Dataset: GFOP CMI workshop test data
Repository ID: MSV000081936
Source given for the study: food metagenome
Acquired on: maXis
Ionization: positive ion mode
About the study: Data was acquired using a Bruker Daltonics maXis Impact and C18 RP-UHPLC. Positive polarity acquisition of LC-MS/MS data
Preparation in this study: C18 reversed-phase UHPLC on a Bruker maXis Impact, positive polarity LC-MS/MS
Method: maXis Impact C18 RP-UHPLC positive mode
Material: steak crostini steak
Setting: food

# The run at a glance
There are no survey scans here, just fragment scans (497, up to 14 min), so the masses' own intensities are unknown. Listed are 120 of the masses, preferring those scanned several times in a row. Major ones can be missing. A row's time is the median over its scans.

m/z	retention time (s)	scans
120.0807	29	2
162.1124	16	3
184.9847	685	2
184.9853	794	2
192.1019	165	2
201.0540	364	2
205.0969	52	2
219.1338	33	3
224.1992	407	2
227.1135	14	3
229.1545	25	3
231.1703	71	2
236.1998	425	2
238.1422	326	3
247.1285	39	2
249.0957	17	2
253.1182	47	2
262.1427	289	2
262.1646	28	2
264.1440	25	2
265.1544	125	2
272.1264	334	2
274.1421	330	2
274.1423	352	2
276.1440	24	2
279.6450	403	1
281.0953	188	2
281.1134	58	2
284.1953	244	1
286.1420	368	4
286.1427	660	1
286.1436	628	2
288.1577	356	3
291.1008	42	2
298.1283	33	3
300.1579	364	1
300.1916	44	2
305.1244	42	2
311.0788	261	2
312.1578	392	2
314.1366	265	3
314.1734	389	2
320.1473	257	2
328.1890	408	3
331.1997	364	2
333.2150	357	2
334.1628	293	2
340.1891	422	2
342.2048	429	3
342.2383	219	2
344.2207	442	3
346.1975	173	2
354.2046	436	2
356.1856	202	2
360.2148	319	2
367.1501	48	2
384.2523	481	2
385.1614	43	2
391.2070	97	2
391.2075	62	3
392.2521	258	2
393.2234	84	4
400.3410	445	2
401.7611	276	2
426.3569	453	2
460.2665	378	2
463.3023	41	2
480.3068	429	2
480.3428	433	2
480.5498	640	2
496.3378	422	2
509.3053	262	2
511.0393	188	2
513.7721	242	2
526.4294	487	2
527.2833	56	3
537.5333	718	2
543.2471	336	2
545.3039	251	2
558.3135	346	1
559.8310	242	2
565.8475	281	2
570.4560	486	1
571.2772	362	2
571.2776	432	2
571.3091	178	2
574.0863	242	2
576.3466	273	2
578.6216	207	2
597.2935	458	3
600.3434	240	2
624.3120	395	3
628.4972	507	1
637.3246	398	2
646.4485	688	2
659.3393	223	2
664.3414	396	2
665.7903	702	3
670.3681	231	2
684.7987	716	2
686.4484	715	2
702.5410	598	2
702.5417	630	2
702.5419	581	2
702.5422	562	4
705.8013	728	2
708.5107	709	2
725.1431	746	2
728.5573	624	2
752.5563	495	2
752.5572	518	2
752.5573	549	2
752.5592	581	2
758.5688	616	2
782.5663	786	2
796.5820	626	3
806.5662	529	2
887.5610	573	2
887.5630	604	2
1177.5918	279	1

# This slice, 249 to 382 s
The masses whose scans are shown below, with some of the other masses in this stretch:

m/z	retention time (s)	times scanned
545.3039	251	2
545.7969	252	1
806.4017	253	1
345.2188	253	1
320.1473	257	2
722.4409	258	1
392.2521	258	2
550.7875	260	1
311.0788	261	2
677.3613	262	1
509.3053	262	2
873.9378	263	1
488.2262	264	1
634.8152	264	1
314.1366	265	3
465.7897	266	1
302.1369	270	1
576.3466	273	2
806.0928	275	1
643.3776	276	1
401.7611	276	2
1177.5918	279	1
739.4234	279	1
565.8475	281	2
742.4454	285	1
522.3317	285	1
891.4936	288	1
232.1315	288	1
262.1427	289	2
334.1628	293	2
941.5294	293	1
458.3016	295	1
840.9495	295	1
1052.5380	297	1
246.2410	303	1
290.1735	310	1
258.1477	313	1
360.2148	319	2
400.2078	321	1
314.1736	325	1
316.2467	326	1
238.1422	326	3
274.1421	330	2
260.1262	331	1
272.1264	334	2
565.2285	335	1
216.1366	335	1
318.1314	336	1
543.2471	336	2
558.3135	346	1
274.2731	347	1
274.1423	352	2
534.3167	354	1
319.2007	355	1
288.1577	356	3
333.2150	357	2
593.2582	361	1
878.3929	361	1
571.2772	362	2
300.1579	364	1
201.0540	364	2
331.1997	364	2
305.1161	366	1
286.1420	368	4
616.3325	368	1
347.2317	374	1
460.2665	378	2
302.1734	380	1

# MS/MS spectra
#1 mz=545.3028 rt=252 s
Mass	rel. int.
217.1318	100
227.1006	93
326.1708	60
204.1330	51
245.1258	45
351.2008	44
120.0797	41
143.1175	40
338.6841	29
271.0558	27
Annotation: C27H41N6O6+; most likely C27H40N6O6 as [M+H]+. No structure assigned. A better scan would help confirm this.
Ranked candidates for C27H40N6O6 [M+H]+:
CC(C)CC(NC(=O)C(NC(=O)C(CCC(N)=O)NC(=O)C(N)Cc1c[nH]c2ccccc12)C(C)C)C(=O)O (in silico) 0.10
CCC(C)C(NC(=O)C(NC(=O)C(CCC(N)=O)NC(=O)C(N)Cc1c[nH]c2ccccc12)C(C)C)C(=O)O (in silico) 0.05
other 0.85
Fragment ions:
120.0797 = C8H10N+
143.1175 = C7H15N2O+
204.1330 = C8H18N3O3+
217.1318 = C13H17N2O+

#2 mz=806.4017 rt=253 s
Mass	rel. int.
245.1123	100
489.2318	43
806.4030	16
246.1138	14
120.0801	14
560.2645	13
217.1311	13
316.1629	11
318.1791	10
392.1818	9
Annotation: C41H56N7O10+; most likely C41H55N7O10 as [M+H]+. No structure assigned. A better scan would help confirm this.
Ranked candidates for C41H55N7O10 [M+H]+:
CC(NC(=O)C(NC(=O)C(N)Cc1ccccc1)C(C)C)C(=O)N1CCCC1C(=O)NC(Cc1ccccc1)C(=O)N1CCCC1C(=O)NC(CCC(=O)O)C(=O)O 0.42
other 0.58
Fragment ions:
120.0801 = C8H10N+
806.4030 = C41H56N7O10+ precursor

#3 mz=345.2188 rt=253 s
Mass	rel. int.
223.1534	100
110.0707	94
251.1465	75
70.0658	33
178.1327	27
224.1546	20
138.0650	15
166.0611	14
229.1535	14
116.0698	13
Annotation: Probably not a sample metabolite as such: magnesium adduct ion, MgC13H34N2O5Na+.

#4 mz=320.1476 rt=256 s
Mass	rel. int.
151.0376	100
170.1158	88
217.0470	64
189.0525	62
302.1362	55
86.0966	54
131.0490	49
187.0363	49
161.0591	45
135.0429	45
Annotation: [M+H]+ of C17H21NO5; best candidate, uncertain: O=C(C=CC(O)C(O)c1ccc2c(c1)OCO2)N1CCCCC1.
Ranked candidates for C17H21NO5 [M+H]+:
O=C(C=CC(O)C(O)c1ccc2c(c1)OCO2)N1CCCCC1 0.56
O=C(C(O)C(O)C=Cc1ccc2c(c1)OCO2)N1CCCCC1 0.08
other 0.36
Fragment ions:
86.0966 = C5H12N+
131.0490 = C9H7O+
135.0429 = C8H7O2+
151.0376 = C8H7O3+
161.0591 = C10H9O2+
170.1158 = C9H16NO2+
187.0363 = C11H7O3+
189.0525 = C11H9O3+
217.0470 = C12H9O4+
302.1362 = C17H20NO4+

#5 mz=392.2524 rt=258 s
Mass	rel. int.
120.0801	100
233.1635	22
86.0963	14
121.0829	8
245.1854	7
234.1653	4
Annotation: [M+H]+ of C21H33N3O4; a weak lead is Phe-Leu-Ile, CCC(C)C(NC(=O)C(CC(C)C)NC(=O)C(N)Cc1ccccc1)C(=O)O or something close to it.
Fragment ions:
86.0963 = C5H12N+
120.0801 = C8H10N+
233.1635 = C14H21N2O+
245.1854 = C12H25N2O3+

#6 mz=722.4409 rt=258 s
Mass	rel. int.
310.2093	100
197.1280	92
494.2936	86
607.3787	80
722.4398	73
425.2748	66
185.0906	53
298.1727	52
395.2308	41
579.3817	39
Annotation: C35H60N7O9+; most likely C35H59N7O9 as [M+H]+. No structure assigned.
Fragment ions:
185.0906 = C8H13N2O3+
197.1280 = C10H17N2O2+
722.4398 = C35H60N7O9+ precursor

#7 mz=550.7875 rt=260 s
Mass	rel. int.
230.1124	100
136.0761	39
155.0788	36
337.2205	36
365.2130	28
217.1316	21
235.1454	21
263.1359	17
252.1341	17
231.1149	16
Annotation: No confident formula. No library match.

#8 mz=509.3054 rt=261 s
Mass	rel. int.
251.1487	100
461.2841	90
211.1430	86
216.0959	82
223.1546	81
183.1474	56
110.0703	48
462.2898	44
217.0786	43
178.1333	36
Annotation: No confident formula. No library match.

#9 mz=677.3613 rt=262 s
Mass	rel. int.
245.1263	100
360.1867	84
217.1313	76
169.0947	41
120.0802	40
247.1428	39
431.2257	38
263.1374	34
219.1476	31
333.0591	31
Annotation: [M+H]+ of C36H48N6O7; probably CC(NC(=O)C(NC(=O)C(N)Cc1ccccc1)C(C)C)C(=O)N1CCCC1C(=O)NC(Cc1ccccc1)C(=O)N1CCCC1C(=O)O or a near isomer.
Fragment ions:
120.0802 = C8H10N+
219.1476 = C13H19N2O+
247.1428 = C14H19N2O2+
263.1374 = C14H19N2O3+

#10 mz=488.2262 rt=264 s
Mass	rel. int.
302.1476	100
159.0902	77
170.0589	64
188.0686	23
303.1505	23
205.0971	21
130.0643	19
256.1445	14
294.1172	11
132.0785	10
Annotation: [M+H]+ of C27H29N5O4; probably NC(Cc1c[nH]c2ccccc12)C(=O)N1CCCC1C(=O)NC(Cc1c[nH]c2ccccc12)C(=O)O or a near isomer.
Fragment ions:
130.0643 = C9H8N+
159.0902 = C10H11N2+
170.0589 = C11H8NO+
205.0971 = C11H13N2O2+
256.1445 = C15H18N3O+
294.1172 = C12H16N5O4+
302.1476 = C16H20N3O3+

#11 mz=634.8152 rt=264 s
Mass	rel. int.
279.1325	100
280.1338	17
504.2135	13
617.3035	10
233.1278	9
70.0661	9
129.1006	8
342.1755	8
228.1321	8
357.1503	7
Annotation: Fragments with one fitting formula: 70.0661 C4H8N+. No confident formula. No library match.

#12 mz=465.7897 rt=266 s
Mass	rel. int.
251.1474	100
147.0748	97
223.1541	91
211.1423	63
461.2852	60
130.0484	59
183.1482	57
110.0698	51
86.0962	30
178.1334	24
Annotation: Fragments with one fitting formula: 86.0962 C5H12N+. No confident formula. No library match.

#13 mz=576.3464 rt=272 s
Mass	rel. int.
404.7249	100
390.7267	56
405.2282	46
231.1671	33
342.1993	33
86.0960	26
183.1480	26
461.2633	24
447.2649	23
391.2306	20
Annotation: Fragments with one fitting formula: 86.0960 C5H12N+. Possible markers: 86.0960 (leucine or isoleucine immonium). No confident formula. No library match.

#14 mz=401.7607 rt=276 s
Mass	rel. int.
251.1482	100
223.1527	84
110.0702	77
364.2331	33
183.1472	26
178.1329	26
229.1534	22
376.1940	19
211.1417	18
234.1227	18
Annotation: No confident formula. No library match.

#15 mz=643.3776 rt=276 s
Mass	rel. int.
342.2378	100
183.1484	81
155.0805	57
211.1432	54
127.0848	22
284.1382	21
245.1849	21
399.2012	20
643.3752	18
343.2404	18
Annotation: C33H51N6O7+; most likely C33H50N6O7 as [M+H]+. No structure assigned.
Ranked candidates for C33H50N6O7 [M+H]+:
CCC(C)C(NC(=O)C(NC(=O)C1CCCN1C(=O)C(Cc1ccccc1)NC(=O)C1CCCN1C(=O)CN)C(C)CC)C(=O)O 0.09
CCC(C)C(NC(=O)C1CCCN1C(=O)C(Cc1ccccc1)NC(=O)C1CCCN1C(=O)CN)C(=O)NC(CC(C)C)C(=O)O 0.03
other 0.88
Fragment ions:
155.0805 = C7H11N2O2+
183.1484 = C10H19N2O+
211.1432 = C11H19N2O2+
245.1849 = C12H25N2O3+
284.1382 = C16H18N3O2+
643.3752 = C33H51N6O7+ precursor

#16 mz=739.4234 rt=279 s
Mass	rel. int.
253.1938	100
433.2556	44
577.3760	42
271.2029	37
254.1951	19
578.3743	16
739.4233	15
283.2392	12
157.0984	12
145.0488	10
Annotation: [M+H-H2O]+ of C39H64O14; a weak lead is CC(CCC1(O)OC2CC3C4CC=C5CC(OC6OC(CO)C(O)C(O)C6O)CCC5(C)C4CCC3(C)C2C1C)COC1OC(CO)C(O)C(O)C1O or something close to it.
Ranked candidates:
CC(CCC1(O)OC2CC3C4CC=C5CC(OC6OC(CO)C(O)C(O)C6O)CCC5(C)C4CCC3(C)C2C1C)COC1OC(CO)C(O)C(O)C1O as [M+H-H2O]+ 0.13
Funkioside C, CC1CCC2(OC1)OC1CC3C4CC=C5CC(OC6OC(CO)C(OC7OC(CO)C(O)C(O)C7O)C(O)C6O)CCC5(C)C4CCC3(C)C1C2C as [M+H]+ 0.13
Melongoside F, CC1CCC2(OC1)OC1CC3C4CC=C5CC(OC6OC(CO)C(O)C(O)C6OC6OC(CO)C(O)C(O)C6O)CCC5(C)C4CCC3(C)C1C2C as [M+H]+ 0.07
CC1CCC2(OC1)OC1CC3C4CC=C5CC(OC6OC(CO)C(O)C(OC7OC(CO)C(O)C(O)C7O)C6O)CCC5(C)C4CCC3(C)C1C2C as [M+H]+ 0.04
other 0.63
Fragment ions:
145.0488 = C6H9O4+
253.1938 = C19H25+
271.2029 = C19H27O+
283.2392 = C21H31+
433.2556 = C25H37O6+
577.3760 = C33H53O8+
739.4233 = C39H63O13+ precursor

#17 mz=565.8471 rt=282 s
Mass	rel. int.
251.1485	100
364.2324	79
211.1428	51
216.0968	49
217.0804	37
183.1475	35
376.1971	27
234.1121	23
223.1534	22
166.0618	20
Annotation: No confident formula. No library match.

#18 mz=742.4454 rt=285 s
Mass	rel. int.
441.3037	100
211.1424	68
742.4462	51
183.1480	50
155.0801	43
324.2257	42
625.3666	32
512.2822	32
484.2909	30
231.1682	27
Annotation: [M+H]+ of C38H59N7O8; a weak lead is CCC(C)C(NC(=O)C1CCCN1C(=O)C(Cc1ccccc1)NC(=O)C1CCCN1C(=O)CN)C(=O)NC(CC(C)C)C(=O)NC(C(=O)O)C(C)C or something close to it.
Fragment ions:
155.0801 = C7H11N2O2+
183.1480 = C10H19N2O+
211.1424 = C11H19N2O2+
231.1682 = C11H23N2O3+
742.4462 = C38H60N7O8+ precursor

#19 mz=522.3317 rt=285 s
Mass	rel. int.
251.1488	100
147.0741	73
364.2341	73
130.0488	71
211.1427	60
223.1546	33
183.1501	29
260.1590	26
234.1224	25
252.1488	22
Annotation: No confident formula. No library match.

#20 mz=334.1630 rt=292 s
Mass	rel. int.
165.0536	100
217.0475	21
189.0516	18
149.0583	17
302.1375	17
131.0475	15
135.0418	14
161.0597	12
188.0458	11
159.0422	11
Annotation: [M+H]+ of C18H23NO5; best candidate, uncertain: COC(c1ccc2c(c1)OCO2)C(O)C=CC(=O)N1CCCCC1.
Ranked candidates for C18H23NO5 [M+H]+:
COC(c1ccc2c(c1)OCO2)C(O)C=CC(=O)N1CCCCC1 0.56
other 0.44
Fragment ions:
131.0475 = C9H7O+
149.0583 = C9H9O2+
159.0422 = C10H7O2+
161.0597 = C10H9O2+
165.0536 = C9H9O3+
217.0475 = C12H9O4+
302.1375 = C17H20NO4+

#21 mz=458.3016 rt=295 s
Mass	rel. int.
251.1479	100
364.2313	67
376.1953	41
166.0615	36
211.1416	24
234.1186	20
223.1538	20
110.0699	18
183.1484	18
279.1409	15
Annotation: No confident formula. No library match.

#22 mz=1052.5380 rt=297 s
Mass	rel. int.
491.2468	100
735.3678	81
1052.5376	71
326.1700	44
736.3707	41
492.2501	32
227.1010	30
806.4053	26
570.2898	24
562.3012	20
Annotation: [M+H]+ of C55H73N9O12; a weak lead is CC(NC(=O)C(NC(=O)C(N)Cc1ccccc1)C(C)C)C(=O)N1CCCC1C(=O)NC(Cc1ccccc1)C(=O)N1CCCC1C(=O)NC(CCC(=O)O)C(=O)NC(C(=O)NC(Cc1ccccc1)C(=O)O)C(C)C or something close to it.

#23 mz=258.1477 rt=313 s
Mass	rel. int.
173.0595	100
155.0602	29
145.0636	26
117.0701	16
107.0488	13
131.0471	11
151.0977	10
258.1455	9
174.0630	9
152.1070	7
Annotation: [M+H]+ of C16H19NO2; best candidate, uncertain: Coumaperine, O=C(C=CC=Cc1ccc(O)cc1)N1CCCCC1.
Ranked candidates for C16H19NO2 [M+H]+:
Coumaperine, O=C(C=CC=Cc1ccc(O)cc1)N1CCCCC1 0.51
5-(3-hydroxyphenyl)-1-piperidin-1-ylpenta-2,4-dien-1-one, O=C(C=CC=Cc1cccc(O)c1)N1CCCCC1 0.05
other 0.44
Fragment ions:
107.0488 = C7H7O+
117.0701 = C9H9+
131.0471 = C9H7O+
145.0636 = C10H9O+
152.1070 = C9H14NO+
173.0595 = C11H9O2+
258.1455 = C16H20NO2+ precursor

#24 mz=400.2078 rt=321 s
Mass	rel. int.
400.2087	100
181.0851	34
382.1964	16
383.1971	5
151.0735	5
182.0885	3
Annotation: Best ion formula, uncertain: C21H31NNaO5+.
Fragment ions:
382.1964 = C21H29NNaO4+
400.2087 = C21H31NNaO5+ precursor

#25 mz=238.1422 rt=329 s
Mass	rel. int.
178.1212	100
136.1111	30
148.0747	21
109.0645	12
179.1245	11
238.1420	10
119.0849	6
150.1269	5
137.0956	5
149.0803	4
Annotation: C13H20NO3+; most likely C13H19NO3 as [M+H]+. No structure assigned.
Fragment ions:
109.0645 = C7H9O+
119.0849 = C9H11+
136.1111 = C9H14N+
137.0956 = C9H13O+
148.0747 = C9H10NO+
150.1269 = C10H16N+
178.1212 = C11H16NO+
238.1420 = C13H20NO3+ precursor

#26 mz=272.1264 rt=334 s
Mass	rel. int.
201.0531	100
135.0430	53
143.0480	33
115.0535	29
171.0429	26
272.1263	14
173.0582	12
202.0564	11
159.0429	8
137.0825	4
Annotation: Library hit: Piperyline; C16H17NO3; [M+H]+; O=C(C=CC=Cc1ccc2c(c1)OCO2)N1CCCC1.
Fragment ions:
115.0535 = C9H7+
135.0430 = C8H7O2+
143.0480 = C10H7O+
159.0429 = C10H7O2+
171.0429 = C11H7O2+
173.0582 = C11H9O2+ (piece *C=CC=Cc1ccc2c(c1)OCO2)
201.0531 = C12H9O3+ (piece *C(=O)C=CC=Cc1ccc2c(c1)OCO2)
272.1263 = C16H18NO3+ precursor

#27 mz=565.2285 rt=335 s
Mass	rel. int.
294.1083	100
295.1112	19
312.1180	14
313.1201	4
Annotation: Elutes with scan 26, and together they fit one molecule, C16H17NO3, as [M+H]+ there and [2M+Na]+ here. So this ion is probably C32H34N2NaO6+.
Fragment ions:
312.1180 = C16H19NNaO4+

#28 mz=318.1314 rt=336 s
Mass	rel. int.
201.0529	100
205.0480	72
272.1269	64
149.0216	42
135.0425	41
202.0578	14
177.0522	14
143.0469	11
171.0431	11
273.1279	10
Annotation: [M+H]+ of C17H19NO5; best candidate, uncertain: Piperodione, O=C(CCC(=O)c1ccc2c(c1)OCO2)C(=O)N1CCCCC1.
Ranked candidates for C17H19NO5 [M+H]+:
Piperodione, O=C(CCC(=O)c1ccc2c(c1)OCO2)C(=O)N1CCCCC1 0.56
CC(C)C(NC(=O)C=CC=Cc1ccc2c(c1)OCO2)C(=O)O 0.03
other 0.41
Fragment ions:
135.0425 = C8H7O2+
143.0469 = C10H7O+
149.0216 = C8H5O3+
171.0431 = C11H7O2+
177.0522 = C10H9O3+
201.0529 = C12H9O3+
205.0480 = C11H9O4+
272.1269 = C16H18NO3+

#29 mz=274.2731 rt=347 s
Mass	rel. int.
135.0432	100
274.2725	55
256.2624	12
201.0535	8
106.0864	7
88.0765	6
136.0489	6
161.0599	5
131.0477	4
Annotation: Composition C16H36NO2+; not identified further.

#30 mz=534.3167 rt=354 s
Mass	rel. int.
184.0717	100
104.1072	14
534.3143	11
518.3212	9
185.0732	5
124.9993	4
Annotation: A weak lead: PC 18:2, C26H48NO8P, [M+H]+.
Fragment ions:
104.1072 = C5H14NO+
124.9993 = C2H6O4P+
184.0717 = C5H15NO4P+
534.3143 = C26H49NO8P+ precursor

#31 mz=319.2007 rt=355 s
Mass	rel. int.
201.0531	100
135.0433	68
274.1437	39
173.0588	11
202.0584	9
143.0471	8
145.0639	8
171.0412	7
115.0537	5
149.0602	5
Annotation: Neutral losses: C2H7N to 274.1437. Ranked ion formulas (unconfirmed): C18H27N2O3+, score 0.26. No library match.

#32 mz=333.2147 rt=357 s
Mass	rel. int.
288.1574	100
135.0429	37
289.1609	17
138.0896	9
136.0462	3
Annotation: Best ion formula, uncertain: C19H29N2O3+.
Fragment ions:
135.0429 = C8H7O2+
138.0896 = C8H12NO+
288.1574 = C17H22NO3+

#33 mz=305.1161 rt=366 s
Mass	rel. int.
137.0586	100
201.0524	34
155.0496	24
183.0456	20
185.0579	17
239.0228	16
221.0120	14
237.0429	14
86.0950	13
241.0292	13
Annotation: Fragments with one fitting formula: 86.0950 C5H12N+. Ranked ion formulas (unconfirmed): C12H21N2O5S+, score 0.11. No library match.

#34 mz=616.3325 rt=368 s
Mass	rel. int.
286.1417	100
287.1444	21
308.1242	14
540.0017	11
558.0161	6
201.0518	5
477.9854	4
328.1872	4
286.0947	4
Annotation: Ranked ion formulas (unconfirmed): C30H50NO12+, score 0.09. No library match.

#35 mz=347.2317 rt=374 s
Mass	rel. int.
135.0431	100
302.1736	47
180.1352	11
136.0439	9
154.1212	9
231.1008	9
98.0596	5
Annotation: C20H31N2O3+; most likely C20H30N2O3 as [M+H]+. No structure assigned. Class: Benzodioxoles.
Fragment ions:
98.0596 = C5H8NO+
135.0431 = C8H7O2+
154.1212 = C9H16NO+
231.1008 = C14H15O3+
302.1736 = C18H24NO3+

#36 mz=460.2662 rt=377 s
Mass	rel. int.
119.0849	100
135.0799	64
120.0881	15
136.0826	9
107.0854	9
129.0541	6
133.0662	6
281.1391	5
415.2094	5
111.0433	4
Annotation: No confident formula. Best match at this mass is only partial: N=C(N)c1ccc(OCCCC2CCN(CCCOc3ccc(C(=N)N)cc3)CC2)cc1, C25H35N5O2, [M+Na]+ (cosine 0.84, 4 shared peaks).

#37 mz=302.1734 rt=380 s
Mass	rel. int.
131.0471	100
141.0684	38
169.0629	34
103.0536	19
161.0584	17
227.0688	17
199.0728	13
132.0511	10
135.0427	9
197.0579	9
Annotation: Best ion formula, uncertain: C18H24NO3+.
Fragment ions:
103.0536 = C8H7+
131.0471 = C9H7O+
135.0427 = C8H7O2+
141.0684 = C11H9+
161.0584 = C10H9O2+
169.0629 = C12H9O+
199.0728 = C13H11O2+

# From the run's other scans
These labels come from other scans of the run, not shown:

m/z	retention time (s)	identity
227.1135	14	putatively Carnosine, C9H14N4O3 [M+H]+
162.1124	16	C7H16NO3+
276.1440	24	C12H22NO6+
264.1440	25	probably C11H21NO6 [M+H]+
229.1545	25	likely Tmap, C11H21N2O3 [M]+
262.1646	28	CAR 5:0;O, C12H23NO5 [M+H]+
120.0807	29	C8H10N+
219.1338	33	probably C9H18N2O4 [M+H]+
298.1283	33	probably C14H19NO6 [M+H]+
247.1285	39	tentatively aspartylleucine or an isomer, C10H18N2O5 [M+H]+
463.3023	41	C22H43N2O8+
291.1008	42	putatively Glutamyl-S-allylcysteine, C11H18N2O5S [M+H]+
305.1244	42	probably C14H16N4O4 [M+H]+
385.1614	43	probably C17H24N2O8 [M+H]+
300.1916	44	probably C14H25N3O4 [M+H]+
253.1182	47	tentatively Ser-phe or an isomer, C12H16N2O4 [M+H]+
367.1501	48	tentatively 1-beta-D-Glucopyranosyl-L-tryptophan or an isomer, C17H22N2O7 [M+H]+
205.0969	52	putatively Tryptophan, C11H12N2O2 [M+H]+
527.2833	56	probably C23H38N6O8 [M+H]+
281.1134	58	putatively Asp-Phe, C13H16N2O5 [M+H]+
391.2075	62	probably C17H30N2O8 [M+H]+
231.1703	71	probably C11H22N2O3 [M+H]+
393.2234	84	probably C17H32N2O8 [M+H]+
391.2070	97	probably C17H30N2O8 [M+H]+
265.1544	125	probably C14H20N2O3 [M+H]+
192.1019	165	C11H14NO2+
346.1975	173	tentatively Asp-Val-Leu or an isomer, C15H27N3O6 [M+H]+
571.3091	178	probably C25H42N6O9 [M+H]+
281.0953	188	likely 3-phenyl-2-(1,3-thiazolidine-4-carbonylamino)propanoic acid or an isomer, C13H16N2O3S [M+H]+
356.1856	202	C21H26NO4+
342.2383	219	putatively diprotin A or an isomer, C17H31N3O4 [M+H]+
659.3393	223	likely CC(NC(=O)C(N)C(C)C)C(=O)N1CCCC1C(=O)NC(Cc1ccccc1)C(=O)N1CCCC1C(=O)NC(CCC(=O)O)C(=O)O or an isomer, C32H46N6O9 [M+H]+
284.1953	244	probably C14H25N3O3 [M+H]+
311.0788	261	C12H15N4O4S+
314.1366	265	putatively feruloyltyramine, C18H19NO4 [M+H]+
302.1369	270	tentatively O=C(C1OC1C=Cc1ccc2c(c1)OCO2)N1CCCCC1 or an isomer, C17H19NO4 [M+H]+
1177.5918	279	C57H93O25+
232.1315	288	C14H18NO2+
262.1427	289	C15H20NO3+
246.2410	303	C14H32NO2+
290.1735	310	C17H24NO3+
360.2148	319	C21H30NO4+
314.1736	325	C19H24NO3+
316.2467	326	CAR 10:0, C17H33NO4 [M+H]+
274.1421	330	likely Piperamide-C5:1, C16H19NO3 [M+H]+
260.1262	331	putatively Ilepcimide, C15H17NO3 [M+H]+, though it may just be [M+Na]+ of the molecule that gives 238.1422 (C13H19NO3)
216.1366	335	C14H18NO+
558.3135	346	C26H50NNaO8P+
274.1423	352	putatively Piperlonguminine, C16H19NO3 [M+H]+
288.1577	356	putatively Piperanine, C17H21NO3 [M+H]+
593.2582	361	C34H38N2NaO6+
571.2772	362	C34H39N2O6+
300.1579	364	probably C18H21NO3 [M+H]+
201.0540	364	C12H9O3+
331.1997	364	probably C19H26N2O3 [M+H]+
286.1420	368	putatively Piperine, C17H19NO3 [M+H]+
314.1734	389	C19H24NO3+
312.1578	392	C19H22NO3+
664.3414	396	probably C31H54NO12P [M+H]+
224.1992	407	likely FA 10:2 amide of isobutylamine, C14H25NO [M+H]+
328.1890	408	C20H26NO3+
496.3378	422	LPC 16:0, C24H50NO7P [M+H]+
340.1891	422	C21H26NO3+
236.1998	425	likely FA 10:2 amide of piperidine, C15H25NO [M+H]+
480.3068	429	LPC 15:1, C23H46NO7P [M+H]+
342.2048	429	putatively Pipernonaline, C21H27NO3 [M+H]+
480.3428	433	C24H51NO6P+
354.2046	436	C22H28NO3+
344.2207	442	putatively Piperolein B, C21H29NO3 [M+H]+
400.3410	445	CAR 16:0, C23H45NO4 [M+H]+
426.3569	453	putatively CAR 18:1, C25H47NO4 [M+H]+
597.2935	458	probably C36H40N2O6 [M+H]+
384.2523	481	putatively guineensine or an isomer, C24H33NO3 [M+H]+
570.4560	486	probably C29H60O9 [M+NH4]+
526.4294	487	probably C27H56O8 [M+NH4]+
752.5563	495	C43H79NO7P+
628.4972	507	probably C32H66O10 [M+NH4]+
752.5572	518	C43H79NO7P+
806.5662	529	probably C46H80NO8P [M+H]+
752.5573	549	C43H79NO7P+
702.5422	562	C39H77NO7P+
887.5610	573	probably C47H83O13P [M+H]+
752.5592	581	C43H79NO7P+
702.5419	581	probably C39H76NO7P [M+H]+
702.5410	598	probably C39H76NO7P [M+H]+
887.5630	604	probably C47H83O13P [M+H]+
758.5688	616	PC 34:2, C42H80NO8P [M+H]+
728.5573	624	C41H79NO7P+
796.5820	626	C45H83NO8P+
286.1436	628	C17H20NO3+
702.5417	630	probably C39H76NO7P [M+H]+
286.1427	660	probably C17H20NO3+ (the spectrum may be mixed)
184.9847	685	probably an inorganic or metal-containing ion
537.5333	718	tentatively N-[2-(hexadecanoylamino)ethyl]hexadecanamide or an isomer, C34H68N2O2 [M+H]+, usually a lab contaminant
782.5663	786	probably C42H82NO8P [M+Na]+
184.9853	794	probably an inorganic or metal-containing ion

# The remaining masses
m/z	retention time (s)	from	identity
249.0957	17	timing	probably [M+Na]+ of the molecule that gives 227.1135 (putatively Carnosine)
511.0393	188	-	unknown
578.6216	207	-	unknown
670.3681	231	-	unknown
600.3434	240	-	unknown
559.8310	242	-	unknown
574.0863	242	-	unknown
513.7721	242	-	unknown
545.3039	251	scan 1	probably C27H40N6O6 [M+H]+
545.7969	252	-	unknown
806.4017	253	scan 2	probably C41H55N7O10 [M+H]+
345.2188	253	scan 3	probably a magnesium adduct ion
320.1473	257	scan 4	tentatively O=C(C=CC(O)C(O)c1ccc2c(c1)OCO2)N1CCCCC1, C17H21NO5 [M+H]+
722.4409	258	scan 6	probably C35H59N7O9 [M+H]+
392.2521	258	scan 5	tentatively Phe-Leu-Ile or an isomer, C21H33N3O4 [M+H]+
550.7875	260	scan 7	unknown
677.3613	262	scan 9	likely CC(NC(=O)C(NC(=O)C(N)Cc1ccccc1)C(C)C)C(=O)N1CCCC1C(=O)NC(Cc1ccccc1)C(=O)N1CCCC1C(=O)O or an isomer, C36H48N6O7 [M+H]+
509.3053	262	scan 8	unknown
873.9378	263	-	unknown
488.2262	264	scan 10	likely NC(Cc1c[nH]c2ccccc12)C(=O)N1CCCC1C(=O)NC(Cc1c[nH]c2ccccc12)C(=O)O or an isomer, C27H29N5O4 [M+H]+
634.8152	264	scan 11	unknown
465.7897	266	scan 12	unknown
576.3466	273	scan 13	unknown
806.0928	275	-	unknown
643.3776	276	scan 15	probably C33H50N6O7 [M+H]+
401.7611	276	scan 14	unknown
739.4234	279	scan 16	tentatively CC(CCC1(O)OC2CC3C4CC=C5CC(OC6OC(CO)C(O)C(O)C6O)CCC5(C)C4CCC3(C)C2C1C)COC1OC(CO)C(O)C(O)C1O or an isomer, C39H64O14 [M+H-H2O]+
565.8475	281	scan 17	unknown
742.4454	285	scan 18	tentatively CCC(C)C(NC(=O)C1CCCN1C(=O)C(Cc1ccccc1)NC(=O)C1CCCN1C(=O)CN)C(=O)NC(CC(C)C)C(=O)NC(C(=O)O)C(C)C or an isomer, C38H59N7O8 [M+H]+
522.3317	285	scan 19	unknown
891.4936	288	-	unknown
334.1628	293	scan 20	tentatively COC(c1ccc2c(c1)OCO2)C(O)C=CC(=O)N1CCCCC1, C18H23NO5 [M+H]+
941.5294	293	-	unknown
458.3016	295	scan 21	unknown
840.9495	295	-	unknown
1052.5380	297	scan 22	tentatively CC(NC(=O)C(NC(=O)C(N)Cc1ccccc1)C(C)C)C(=O)N1CCCC1C(=O)NC(Cc1ccccc1)C(=O)N1CCCC1C(=O)NC(CCC(=O)O)C(=O)NC(C(=O)NC(Cc1ccccc1)C(=O)O)C(C)C or an isomer, C55H73N9O12 [M+H]+
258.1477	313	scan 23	tentatively Coumaperine, C16H19NO2 [M+H]+
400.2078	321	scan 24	tentatively C21H31NNaO5+
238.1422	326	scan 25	probably C13H19NO3 [M+H]+
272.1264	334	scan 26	putatively Piperyline, C16H17NO3 [M+H]+
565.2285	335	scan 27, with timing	probably [2M+Na]+ of the molecule that gives 272.1264 (putatively Piperyline)
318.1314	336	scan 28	tentatively Piperodione, C17H19NO5 [M+H]+
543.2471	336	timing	probably [2M+H]+ of the molecule that gives 272.1264 (putatively Piperyline)
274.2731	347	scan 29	probably C16H36NO2+
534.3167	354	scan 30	tentatively PC 18:2, C26H48NO8P [M+H]+
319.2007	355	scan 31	unknown
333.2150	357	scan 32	tentatively C19H29N2O3+
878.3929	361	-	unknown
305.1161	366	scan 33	unknown
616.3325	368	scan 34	unknown
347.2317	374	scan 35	probably C20H30N2O3 [M+H]+
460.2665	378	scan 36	unknown
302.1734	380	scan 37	tentatively C18H24NO3+
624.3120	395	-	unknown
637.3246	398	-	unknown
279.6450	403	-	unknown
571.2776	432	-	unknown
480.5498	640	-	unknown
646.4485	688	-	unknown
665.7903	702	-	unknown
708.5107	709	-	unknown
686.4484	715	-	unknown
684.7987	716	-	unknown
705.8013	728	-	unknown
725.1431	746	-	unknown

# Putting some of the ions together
- At 14 s, 2 masses probably come from one molecule, putatively Carnosine (C9H14N4O3): 227.1135 [M+H]+ and 249.0957 [M+Na]+.
- At 334 s, 3 masses probably come from one molecule, putatively Piperyline (C16H17NO3): 272.1264 [M+H]+, 543.2471 [2M+H]+ and 565.2285 [2M+Na]+.